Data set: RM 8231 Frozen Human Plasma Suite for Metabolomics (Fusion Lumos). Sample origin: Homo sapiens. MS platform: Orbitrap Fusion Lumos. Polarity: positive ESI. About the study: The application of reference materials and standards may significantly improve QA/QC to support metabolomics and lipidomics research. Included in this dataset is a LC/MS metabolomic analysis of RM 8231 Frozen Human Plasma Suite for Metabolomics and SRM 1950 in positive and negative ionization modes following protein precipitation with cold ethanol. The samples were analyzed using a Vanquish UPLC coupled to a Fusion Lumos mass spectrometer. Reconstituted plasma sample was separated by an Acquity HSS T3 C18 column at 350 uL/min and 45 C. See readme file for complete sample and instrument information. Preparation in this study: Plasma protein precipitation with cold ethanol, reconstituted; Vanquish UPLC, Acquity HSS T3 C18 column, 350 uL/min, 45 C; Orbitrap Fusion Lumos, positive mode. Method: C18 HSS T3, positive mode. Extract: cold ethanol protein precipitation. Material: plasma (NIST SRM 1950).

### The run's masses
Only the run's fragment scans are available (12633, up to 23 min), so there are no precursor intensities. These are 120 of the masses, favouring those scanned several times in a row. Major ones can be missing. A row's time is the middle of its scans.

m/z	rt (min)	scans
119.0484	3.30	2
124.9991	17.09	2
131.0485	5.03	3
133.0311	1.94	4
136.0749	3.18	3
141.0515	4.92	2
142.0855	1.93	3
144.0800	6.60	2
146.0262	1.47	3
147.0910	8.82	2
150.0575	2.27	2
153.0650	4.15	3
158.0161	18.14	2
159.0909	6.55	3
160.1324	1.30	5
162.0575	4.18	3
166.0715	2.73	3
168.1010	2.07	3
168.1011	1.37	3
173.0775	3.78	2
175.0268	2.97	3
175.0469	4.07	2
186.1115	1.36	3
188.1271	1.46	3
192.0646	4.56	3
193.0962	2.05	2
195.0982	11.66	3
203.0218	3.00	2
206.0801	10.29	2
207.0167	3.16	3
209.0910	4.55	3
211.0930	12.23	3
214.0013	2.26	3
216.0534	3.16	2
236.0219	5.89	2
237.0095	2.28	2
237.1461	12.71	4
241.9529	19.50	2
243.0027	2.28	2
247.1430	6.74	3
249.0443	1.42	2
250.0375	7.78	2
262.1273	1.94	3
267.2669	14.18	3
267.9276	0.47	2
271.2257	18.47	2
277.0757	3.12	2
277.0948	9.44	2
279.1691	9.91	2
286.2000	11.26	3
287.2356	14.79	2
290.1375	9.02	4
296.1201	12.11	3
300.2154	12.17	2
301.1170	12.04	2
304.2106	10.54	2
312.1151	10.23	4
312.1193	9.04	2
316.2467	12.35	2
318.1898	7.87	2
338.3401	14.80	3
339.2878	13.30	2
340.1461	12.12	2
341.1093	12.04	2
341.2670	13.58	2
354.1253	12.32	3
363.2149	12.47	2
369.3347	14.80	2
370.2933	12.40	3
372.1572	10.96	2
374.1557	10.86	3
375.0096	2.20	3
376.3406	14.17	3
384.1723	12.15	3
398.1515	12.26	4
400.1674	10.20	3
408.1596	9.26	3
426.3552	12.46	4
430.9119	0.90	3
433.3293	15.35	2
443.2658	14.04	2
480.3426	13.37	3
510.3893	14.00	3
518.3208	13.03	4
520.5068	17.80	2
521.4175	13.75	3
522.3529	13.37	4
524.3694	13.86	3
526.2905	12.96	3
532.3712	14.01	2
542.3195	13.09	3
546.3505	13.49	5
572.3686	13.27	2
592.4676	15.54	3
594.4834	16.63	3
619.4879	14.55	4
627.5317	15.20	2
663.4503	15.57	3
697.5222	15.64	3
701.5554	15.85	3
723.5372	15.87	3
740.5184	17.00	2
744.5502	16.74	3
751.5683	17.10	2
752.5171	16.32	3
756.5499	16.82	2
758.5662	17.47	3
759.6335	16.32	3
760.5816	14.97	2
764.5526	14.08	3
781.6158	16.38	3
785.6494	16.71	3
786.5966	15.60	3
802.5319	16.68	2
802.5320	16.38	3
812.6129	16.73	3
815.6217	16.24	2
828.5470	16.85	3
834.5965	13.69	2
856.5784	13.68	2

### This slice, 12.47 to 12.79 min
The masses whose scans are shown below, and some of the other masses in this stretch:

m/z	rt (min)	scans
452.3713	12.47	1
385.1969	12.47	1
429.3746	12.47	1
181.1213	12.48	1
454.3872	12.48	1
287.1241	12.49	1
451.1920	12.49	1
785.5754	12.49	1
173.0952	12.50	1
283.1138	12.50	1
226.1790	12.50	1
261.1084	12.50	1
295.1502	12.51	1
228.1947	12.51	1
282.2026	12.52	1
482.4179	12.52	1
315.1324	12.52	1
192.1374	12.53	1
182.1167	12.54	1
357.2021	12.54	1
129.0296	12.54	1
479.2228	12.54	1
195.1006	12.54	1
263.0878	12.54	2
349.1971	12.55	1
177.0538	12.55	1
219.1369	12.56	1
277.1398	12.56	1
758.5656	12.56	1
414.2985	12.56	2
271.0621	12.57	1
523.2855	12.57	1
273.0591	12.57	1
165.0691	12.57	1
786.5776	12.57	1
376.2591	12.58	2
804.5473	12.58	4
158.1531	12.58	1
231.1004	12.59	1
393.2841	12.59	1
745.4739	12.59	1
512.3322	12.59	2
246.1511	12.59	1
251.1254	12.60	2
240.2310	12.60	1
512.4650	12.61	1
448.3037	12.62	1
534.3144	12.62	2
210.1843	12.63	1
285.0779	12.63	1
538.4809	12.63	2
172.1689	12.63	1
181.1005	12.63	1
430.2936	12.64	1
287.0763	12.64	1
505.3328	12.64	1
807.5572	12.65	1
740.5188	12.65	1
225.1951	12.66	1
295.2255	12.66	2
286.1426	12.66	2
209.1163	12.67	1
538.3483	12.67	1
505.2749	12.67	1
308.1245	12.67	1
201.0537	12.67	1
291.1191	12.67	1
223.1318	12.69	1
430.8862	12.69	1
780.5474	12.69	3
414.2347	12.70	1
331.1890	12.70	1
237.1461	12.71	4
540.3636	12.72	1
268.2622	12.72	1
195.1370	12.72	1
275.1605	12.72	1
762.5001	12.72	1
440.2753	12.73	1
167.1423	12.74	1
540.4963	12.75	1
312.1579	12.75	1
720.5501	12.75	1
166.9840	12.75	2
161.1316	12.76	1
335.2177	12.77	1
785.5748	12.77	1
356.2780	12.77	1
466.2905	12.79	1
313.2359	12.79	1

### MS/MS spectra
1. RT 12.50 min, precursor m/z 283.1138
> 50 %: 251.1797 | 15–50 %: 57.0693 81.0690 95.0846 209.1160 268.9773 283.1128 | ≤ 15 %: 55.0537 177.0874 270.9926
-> Best ion formula, uncertain: C12H20NaO6+. This spectrum alone may not be enough to confirm it.

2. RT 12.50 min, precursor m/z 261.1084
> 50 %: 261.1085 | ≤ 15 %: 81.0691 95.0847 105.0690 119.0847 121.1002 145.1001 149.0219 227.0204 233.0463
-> C13H18NaO4+; most likely C13H18O4 as [M+Na]+. No structure assigned. This scan alone may not settle the call.

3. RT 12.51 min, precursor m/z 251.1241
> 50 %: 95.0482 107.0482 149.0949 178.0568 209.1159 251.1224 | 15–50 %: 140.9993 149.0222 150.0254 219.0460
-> Best ion formula, uncertain: C12H20NaO4+. This spectrum alone may not be enough to confirm it.

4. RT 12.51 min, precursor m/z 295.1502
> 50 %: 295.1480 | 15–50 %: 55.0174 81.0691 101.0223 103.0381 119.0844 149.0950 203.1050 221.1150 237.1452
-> Best ion formula, uncertain: C12H19N6O3+. This spectrum alone may not be enough to confirm it.

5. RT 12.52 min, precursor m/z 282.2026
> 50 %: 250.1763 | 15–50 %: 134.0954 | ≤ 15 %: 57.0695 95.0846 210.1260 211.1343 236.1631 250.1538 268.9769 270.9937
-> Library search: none. Formula: undetermined. Neutral losses: CH4O to 250.1763.

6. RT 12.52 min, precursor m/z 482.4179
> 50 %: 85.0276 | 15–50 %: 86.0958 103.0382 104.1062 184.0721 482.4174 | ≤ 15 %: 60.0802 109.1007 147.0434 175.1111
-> Fragment formulas: 104.1062 C5H14NO+, 86.0958 C5H12N+, 85.0276 C4H5O2+. Formula only (level 4): ion C29H56NO4+; adduct uncertain.

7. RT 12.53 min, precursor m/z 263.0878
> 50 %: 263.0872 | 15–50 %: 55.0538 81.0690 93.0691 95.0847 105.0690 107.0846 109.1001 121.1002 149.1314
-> Assigned ions: 107.0846 C8H11+, 95.0847 C7H11+, 93.0691 C7H9+, 81.0690 C6H9+. C12H16NaO5+; most likely C12H16O5 as [M+Na]+. No structure assigned.
Chance of each structure for C12H16O5 [M+Na]+:
CMPF, CCCc1oc(CCC(=O)O)c(C(=O)O)c1C, p=0.28
2-carboxyethyl-5-furanpentanoic acid, O=C(O)CCCCc1ccc(CCC(=O)O)o1, p=0.08
CCCC1CC2=C(C(O)O1)C(O)C1OC1C2=O, p=0.05
not listed, p=0.59

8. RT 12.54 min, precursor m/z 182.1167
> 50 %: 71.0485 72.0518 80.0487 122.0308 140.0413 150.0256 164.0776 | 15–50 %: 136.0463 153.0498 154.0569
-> Peaks explained: 80.0487 C5H6N+, 71.0485 C4H7O+. C10H16NO2+; most likely C10H15NO2 as [M+H]+. No structure assigned. Some main peaks are unassigned, so the spectrum may be mixed.

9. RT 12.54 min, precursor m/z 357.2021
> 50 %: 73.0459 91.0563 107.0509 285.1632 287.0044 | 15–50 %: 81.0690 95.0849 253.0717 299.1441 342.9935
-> Best ion formula, uncertain: C20H30NaO4+. This scan alone may not settle the call.

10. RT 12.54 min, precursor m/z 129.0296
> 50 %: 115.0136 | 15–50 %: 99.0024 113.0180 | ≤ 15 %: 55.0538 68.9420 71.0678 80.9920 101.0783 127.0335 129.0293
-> Likely magnesium adduct ion: MgC6H5N2+.

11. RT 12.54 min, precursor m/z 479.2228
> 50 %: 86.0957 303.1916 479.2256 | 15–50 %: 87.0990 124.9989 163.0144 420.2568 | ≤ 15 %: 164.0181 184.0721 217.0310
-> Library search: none. Formula: undetermined. Neutral losses: C6H8O6 to 303.1916. Fragments with one fitting formula: 86.0957 C5H12N+.

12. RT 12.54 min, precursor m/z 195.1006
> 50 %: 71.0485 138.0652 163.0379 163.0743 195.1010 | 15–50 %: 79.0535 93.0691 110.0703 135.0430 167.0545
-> Assigned product ions: 163.0743 C10H11O2+, 93.0691 C7H9+, 71.0485 C4H7O+. Ion formula C11H15O3+; adduct and structure open.

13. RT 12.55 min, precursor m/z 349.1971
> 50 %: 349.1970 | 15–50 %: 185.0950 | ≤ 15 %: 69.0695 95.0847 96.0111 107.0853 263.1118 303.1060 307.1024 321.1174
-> Best ion formula, uncertain: C18H30NaO5+. This scan alone may not settle the call.

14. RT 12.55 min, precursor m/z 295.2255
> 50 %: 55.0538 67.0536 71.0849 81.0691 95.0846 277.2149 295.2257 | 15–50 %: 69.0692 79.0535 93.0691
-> Peaks explained: 277.2149 C18H29O2+, 81.0691 C6H9+, 67.0536 C5H7+. Ion formula C18H31O3+; adduct and structure open.

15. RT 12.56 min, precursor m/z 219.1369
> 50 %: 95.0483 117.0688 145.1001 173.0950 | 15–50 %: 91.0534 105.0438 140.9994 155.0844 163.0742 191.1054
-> Fragments: 173.0950 C12H13O+, 163.0742 C10H11O2+, 155.0844 C12H11+, 145.1001 C11H13+, 117.0688 C9H9+, 95.0483 C6H7O+. Ion formula C14H19O2+; adduct and structure open.

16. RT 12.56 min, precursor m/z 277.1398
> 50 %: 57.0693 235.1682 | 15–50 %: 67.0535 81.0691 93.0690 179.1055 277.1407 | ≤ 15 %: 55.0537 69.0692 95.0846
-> C14H22NaO4+; most likely C14H22O4 as [M+Na]+. No structure assigned.

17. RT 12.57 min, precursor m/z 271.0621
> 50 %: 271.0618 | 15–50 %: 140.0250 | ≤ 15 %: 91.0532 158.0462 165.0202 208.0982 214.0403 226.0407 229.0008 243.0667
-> Fragments: 243.0667 C14H12ClN2+, 165.0202 C8H6ClN2+, 140.0250 C7H7ClN+. [M+H]+ of Nordiazepam (C15H11ClN2O); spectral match. O=C1CN=C(c2ccccc2)c2cc(Cl)ccc2N1. Compound class: Organoheterocyclic compounds / Benzodiazepines.

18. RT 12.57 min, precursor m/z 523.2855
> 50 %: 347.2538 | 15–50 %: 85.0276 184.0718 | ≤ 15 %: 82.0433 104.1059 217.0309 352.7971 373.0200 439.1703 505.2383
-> Fragment formulas: 347.2538 C20H36NaO3+, 217.0309 C6H10NaO7+, 85.0276 C4H5O2+. C26H44NaO9+; most likely C26H44O9 as [M+Na]+. No structure assigned.

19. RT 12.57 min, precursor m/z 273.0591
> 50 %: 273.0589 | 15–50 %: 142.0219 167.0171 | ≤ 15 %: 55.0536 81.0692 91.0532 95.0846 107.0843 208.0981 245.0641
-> Best ion formula, uncertain: C15H12ClN2O+. The selected precursor is its M+2 isotope peak.

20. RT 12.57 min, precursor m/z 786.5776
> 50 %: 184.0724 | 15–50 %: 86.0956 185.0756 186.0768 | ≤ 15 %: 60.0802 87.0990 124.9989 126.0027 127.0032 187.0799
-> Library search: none. Formula: undetermined. Fragments with one fitting formula: 86.0956 C5H12N+, 60.0802 C3H10N+.

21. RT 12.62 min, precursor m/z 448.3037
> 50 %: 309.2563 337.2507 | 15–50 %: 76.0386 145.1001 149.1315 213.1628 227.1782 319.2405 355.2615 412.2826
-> Ion formula C26H42NO5+; adduct and structure open. Class: Steroids and steroid derivatives.

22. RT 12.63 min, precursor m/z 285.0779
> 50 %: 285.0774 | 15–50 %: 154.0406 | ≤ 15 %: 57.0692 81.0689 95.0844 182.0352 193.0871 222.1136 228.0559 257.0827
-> C16H14ClN2O+; most likely C16H13ClN2O as [M+H]+. No structure assigned. Class: Benzodiazepines.

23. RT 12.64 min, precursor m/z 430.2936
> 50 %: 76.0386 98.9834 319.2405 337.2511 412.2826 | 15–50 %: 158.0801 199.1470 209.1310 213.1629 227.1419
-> Assigned ions: 412.2826 C26H38NO3+, 337.2511 C24H33O+, 76.0386 C2H6NO2+. [M+H-2H2O]+ of glycocholic acid (C26H43NO6); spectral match. CC(CCC(O)=NCC(=O)O)C1CCC2C3C(O)CC4CC(O)CCC4(C)C3CC(O)C12C. (Steroids and steroid derivatives)

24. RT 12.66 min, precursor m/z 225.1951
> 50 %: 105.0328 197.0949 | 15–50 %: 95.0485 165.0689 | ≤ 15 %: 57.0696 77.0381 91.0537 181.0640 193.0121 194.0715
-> Ion formula C13H25N2O+; adduct and structure open. This scan alone may not settle the call. Some main peaks are unassigned, so the spectrum may be mixed.

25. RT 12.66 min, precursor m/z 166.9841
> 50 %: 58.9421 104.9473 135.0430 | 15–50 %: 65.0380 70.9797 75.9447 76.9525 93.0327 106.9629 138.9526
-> Likely nickel adduct ion: NiC3H9O4+.

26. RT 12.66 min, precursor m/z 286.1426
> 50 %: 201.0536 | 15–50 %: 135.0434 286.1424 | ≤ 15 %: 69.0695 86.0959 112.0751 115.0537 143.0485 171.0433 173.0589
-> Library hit: Piperine; C17H19NO3; [M+H]+; O=C(C=CC=Cc1ccc2c(c1)OCO2)N1CCCCC1. Compound class: Alkaloids and derivatives.

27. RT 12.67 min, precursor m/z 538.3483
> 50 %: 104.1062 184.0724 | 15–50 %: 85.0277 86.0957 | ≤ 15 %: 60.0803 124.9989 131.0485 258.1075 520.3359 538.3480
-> Probably LPC 18:1;O, C26H52NO8P, as [M+H]+.

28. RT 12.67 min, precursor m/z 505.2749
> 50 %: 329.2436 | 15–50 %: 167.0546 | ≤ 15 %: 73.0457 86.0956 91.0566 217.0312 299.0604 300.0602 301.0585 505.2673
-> C26H42NaO8+; most likely C26H42O8 as [M+Na]+. No structure assigned.

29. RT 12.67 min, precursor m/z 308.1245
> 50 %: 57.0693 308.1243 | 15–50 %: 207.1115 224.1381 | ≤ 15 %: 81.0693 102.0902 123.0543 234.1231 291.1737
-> Elutes with scan 26, and the two masses fit one molecule, C17H19NO3, as [M+H]+ there and [M+Na]+ here. Likely Piperine, O=C(C=CC=Cc1ccc2c(c1)OCO2)N1CCCCC1 (C17H19NO3, [M+Na]+).
Chance of each structure for C17H19NO3 [M+Na]+:
Piperine, O=C(C=CC=Cc1ccc2c(c1)OCO2)N1CCCCC1, p=0.80
not listed, p=0.20

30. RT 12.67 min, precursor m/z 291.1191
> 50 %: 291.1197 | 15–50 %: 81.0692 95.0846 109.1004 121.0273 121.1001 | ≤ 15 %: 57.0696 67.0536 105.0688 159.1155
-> Peaks explained: 159.1155 C12H15+, 121.1001 C9H13+, 121.0273 C7H5O2+, 109.1004 C8H13+, 95.0846 C7H11+, 81.0692 C6H9+. Best ion formula, uncertain: C14H20NaO5+.

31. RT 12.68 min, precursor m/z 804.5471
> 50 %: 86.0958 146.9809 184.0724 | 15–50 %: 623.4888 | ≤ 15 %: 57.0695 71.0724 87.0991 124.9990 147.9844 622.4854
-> Best ion formula, uncertain: C44H80NNaO8P+. Class: Glycerophospholipids.

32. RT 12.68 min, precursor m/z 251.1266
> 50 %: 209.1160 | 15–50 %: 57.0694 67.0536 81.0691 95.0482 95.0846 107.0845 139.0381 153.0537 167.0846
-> Assigned product ions: 209.1160 C12H17O3+, 153.0537 C8H9O3+, 95.0482 C6H7O+. C14H19O4+; most likely C14H18O4 as [M+H]+. No structure assigned.

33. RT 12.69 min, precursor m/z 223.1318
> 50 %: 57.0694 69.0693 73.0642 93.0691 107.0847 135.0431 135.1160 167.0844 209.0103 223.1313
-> C13H19O3+; most likely C13H18O3 as [M+H]+. No structure assigned.

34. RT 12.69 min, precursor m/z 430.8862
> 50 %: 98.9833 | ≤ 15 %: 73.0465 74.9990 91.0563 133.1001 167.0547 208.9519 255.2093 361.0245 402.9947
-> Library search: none. Formula: undetermined. Fragments with one fitting formula: 167.0547 C6H7N4O2+, 133.1001 C10H13+.

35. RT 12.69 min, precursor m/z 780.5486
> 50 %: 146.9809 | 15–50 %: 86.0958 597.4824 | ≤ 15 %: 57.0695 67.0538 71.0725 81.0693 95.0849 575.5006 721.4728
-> C42H80NNaO8P+; most likely C42H80NO8P as [M+Na]+. No structure assigned. Class: Glycerophospholipids.

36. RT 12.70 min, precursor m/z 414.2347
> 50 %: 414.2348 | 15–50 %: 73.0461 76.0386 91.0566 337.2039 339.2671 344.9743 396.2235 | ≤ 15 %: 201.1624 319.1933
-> Best ion formula, uncertain: C21H33N3NaO4+. Another ion of the same compound would help confirm this.

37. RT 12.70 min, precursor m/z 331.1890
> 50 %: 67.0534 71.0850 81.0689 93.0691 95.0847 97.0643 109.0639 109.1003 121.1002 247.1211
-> Fragment formulas: 95.0847 C7H11+, 81.0689 C6H9+. Ion formula C20H27O4+; adduct and structure open.

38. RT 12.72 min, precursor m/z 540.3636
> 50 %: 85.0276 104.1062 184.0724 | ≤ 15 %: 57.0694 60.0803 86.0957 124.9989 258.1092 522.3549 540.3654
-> Assigned product ions: 184.0724 C5H15NO4P+, 104.1062 C5H14NO+, 85.0276 C4H5O2+. Tentatively the lipid LPC 18:0;O (C26H54NO8P, [M+H]+).

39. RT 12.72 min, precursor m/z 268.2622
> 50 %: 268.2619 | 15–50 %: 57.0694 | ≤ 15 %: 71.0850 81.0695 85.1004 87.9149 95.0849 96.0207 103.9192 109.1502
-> Ion formula C17H34NO+; adduct and structure open.

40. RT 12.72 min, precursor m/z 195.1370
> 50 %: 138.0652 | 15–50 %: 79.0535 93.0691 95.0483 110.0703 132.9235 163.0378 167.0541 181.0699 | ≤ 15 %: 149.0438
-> Ion formula C12H19O2+; adduct and structure open. Some main peaks are unassigned, so the spectrum may be mixed.

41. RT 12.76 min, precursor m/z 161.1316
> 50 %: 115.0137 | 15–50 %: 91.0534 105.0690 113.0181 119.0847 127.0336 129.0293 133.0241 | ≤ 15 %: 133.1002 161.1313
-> Best ion formula, uncertain: C12H17+. Some main peaks are unassigned, so the spectrum may be mixed.

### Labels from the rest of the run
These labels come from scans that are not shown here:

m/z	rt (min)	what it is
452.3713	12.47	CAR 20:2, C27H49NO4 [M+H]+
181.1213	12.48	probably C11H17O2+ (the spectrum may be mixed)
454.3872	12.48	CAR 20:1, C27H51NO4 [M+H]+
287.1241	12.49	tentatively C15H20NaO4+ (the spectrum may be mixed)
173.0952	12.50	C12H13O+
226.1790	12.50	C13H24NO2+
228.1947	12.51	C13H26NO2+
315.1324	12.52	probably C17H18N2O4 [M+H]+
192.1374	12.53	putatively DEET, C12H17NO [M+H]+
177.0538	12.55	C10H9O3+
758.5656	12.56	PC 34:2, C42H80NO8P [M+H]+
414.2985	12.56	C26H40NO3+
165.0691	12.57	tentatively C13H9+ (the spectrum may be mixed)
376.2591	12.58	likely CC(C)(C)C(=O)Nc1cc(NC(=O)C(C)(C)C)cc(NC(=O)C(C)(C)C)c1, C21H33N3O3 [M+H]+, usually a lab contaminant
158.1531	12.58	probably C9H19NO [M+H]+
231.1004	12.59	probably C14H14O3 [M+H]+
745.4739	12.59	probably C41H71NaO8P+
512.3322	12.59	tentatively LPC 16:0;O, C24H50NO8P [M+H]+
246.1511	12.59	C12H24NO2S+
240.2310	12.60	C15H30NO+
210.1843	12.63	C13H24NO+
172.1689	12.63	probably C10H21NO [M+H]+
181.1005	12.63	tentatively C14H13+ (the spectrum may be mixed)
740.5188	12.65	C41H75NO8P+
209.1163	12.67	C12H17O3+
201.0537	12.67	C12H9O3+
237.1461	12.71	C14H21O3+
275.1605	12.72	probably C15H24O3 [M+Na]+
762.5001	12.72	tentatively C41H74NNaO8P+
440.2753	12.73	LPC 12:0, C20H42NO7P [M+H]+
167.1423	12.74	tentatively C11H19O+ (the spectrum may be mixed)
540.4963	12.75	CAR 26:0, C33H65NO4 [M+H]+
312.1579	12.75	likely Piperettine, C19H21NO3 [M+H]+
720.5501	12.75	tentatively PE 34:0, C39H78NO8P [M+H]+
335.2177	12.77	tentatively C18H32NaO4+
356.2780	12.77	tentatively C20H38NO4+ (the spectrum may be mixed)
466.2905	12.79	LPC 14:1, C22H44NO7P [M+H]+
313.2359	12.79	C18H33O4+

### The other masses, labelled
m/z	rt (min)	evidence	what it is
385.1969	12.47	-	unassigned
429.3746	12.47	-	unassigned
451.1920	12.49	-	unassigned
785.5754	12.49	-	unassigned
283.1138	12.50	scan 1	tentatively C12H20NaO6+
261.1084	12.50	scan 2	probably C13H18O4 [M+Na]+
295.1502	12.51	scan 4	tentatively C12H19N6O3+
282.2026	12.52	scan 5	unassigned
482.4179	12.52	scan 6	C29H56NO4+
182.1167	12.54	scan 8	probably C10H15NO2 [M+H]+ (the spectrum may be mixed)
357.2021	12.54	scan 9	tentatively C20H30NaO4+
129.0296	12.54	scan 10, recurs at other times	probably a magnesium adduct ion (perhaps background, or a peak's tail)
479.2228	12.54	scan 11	unassigned
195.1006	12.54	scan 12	C11H15O3+
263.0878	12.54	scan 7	probably C12H16O5 [M+Na]+
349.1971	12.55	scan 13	tentatively C18H30NaO5+
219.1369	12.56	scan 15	C14H19O2+
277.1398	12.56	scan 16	probably C14H22O4 [M+Na]+
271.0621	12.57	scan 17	putatively Nordiazepam, C15H11ClN2O [M+H]+
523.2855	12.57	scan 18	probably C26H44O9 [M+Na]+
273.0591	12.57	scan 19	perhaps an isotope peak of C15H12ClN2O+
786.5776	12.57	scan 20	unassigned
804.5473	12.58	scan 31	tentatively C44H80NNaO8P+
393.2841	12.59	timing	probably [M+NH4]+ of the molecule that gives 376.2591 (C21H33N3O3), usually a lab contaminant
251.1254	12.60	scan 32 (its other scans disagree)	probably C14H18O4 [M+H]+
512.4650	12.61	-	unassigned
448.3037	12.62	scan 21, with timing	probably [M+H-H2O]+ of the molecule that gives 430.2936 (putatively glycocholic acid)
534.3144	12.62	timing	probably [M+Na]+ of the molecule that gives 512.3322 (tentatively LPC 16:0;O)
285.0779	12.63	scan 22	probably C16H13ClN2O [M+H]+
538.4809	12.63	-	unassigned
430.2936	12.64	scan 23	putatively glycocholic acid, C26H43NO6 [M+H-2H2O]+
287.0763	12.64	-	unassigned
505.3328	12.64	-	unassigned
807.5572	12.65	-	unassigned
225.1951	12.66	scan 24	probably C13H25N2O+ (the spectrum may be mixed)
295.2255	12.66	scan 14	C18H31O3+
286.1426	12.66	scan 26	putatively Piperine, C17H19NO3 [M+H]+
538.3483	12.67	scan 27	likely LPC 18:1;O, C26H52NO8P [M+H]+
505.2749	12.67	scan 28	probably C26H42O8 [M+Na]+
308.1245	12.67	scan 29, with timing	probably [M+Na]+ of the molecule that gives 286.1426 (putatively Piperine)
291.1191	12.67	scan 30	tentatively C14H20NaO5+
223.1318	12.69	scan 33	probably C13H18O3 [M+H]+
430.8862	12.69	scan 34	unassigned
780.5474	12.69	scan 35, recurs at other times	probably C42H80NO8P [M+Na]+ (perhaps background, or a peak's tail)
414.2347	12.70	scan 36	tentatively C21H33N3NaO4+
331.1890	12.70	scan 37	C20H27O4+
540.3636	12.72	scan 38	tentatively LPC 18:0;O, C26H54NO8P [M+H]+
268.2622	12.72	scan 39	C17H34NO+
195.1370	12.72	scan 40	probably C12H19O2+ (the spectrum may be mixed)
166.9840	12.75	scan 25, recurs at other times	probably a nickel adduct ion (perhaps background, or a peak's tail)
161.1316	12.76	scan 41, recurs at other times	tentatively C12H17+ (the spectrum may be mixed) (perhaps background, or a peak's tail)
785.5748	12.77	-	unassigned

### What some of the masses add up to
- At 12.58 min, 2 masses probably come from one molecule, likely CC(C)(C)C(=O)Nc1cc(NC(=O)C(C)(C)C)cc(NC(=O)C(C)(C)C)c1 (C21H33N3O3), usually a lab contaminant: 376.2591 [M+H]+ and 393.2841 [M+NH4]+.
- At 12.59 min, 2 masses probably come from one molecule, tentatively LPC 16:0;O (C24H50NO8P): 512.3322 [M+H]+ and 534.3144 [M+Na]+.
- At 12.64 min, 2 masses probably come from one molecule, putatively glycocholic acid (C26H43NO6): 430.2936 [M+H-2H2O]+ and 448.3037 [M+H-H2O]+.
- At 12.66 min, 2 masses probably come from one molecule, putatively Piperine (C17H19NO3): 286.1426 [M+H]+ and 308.1245 [M+Na]+.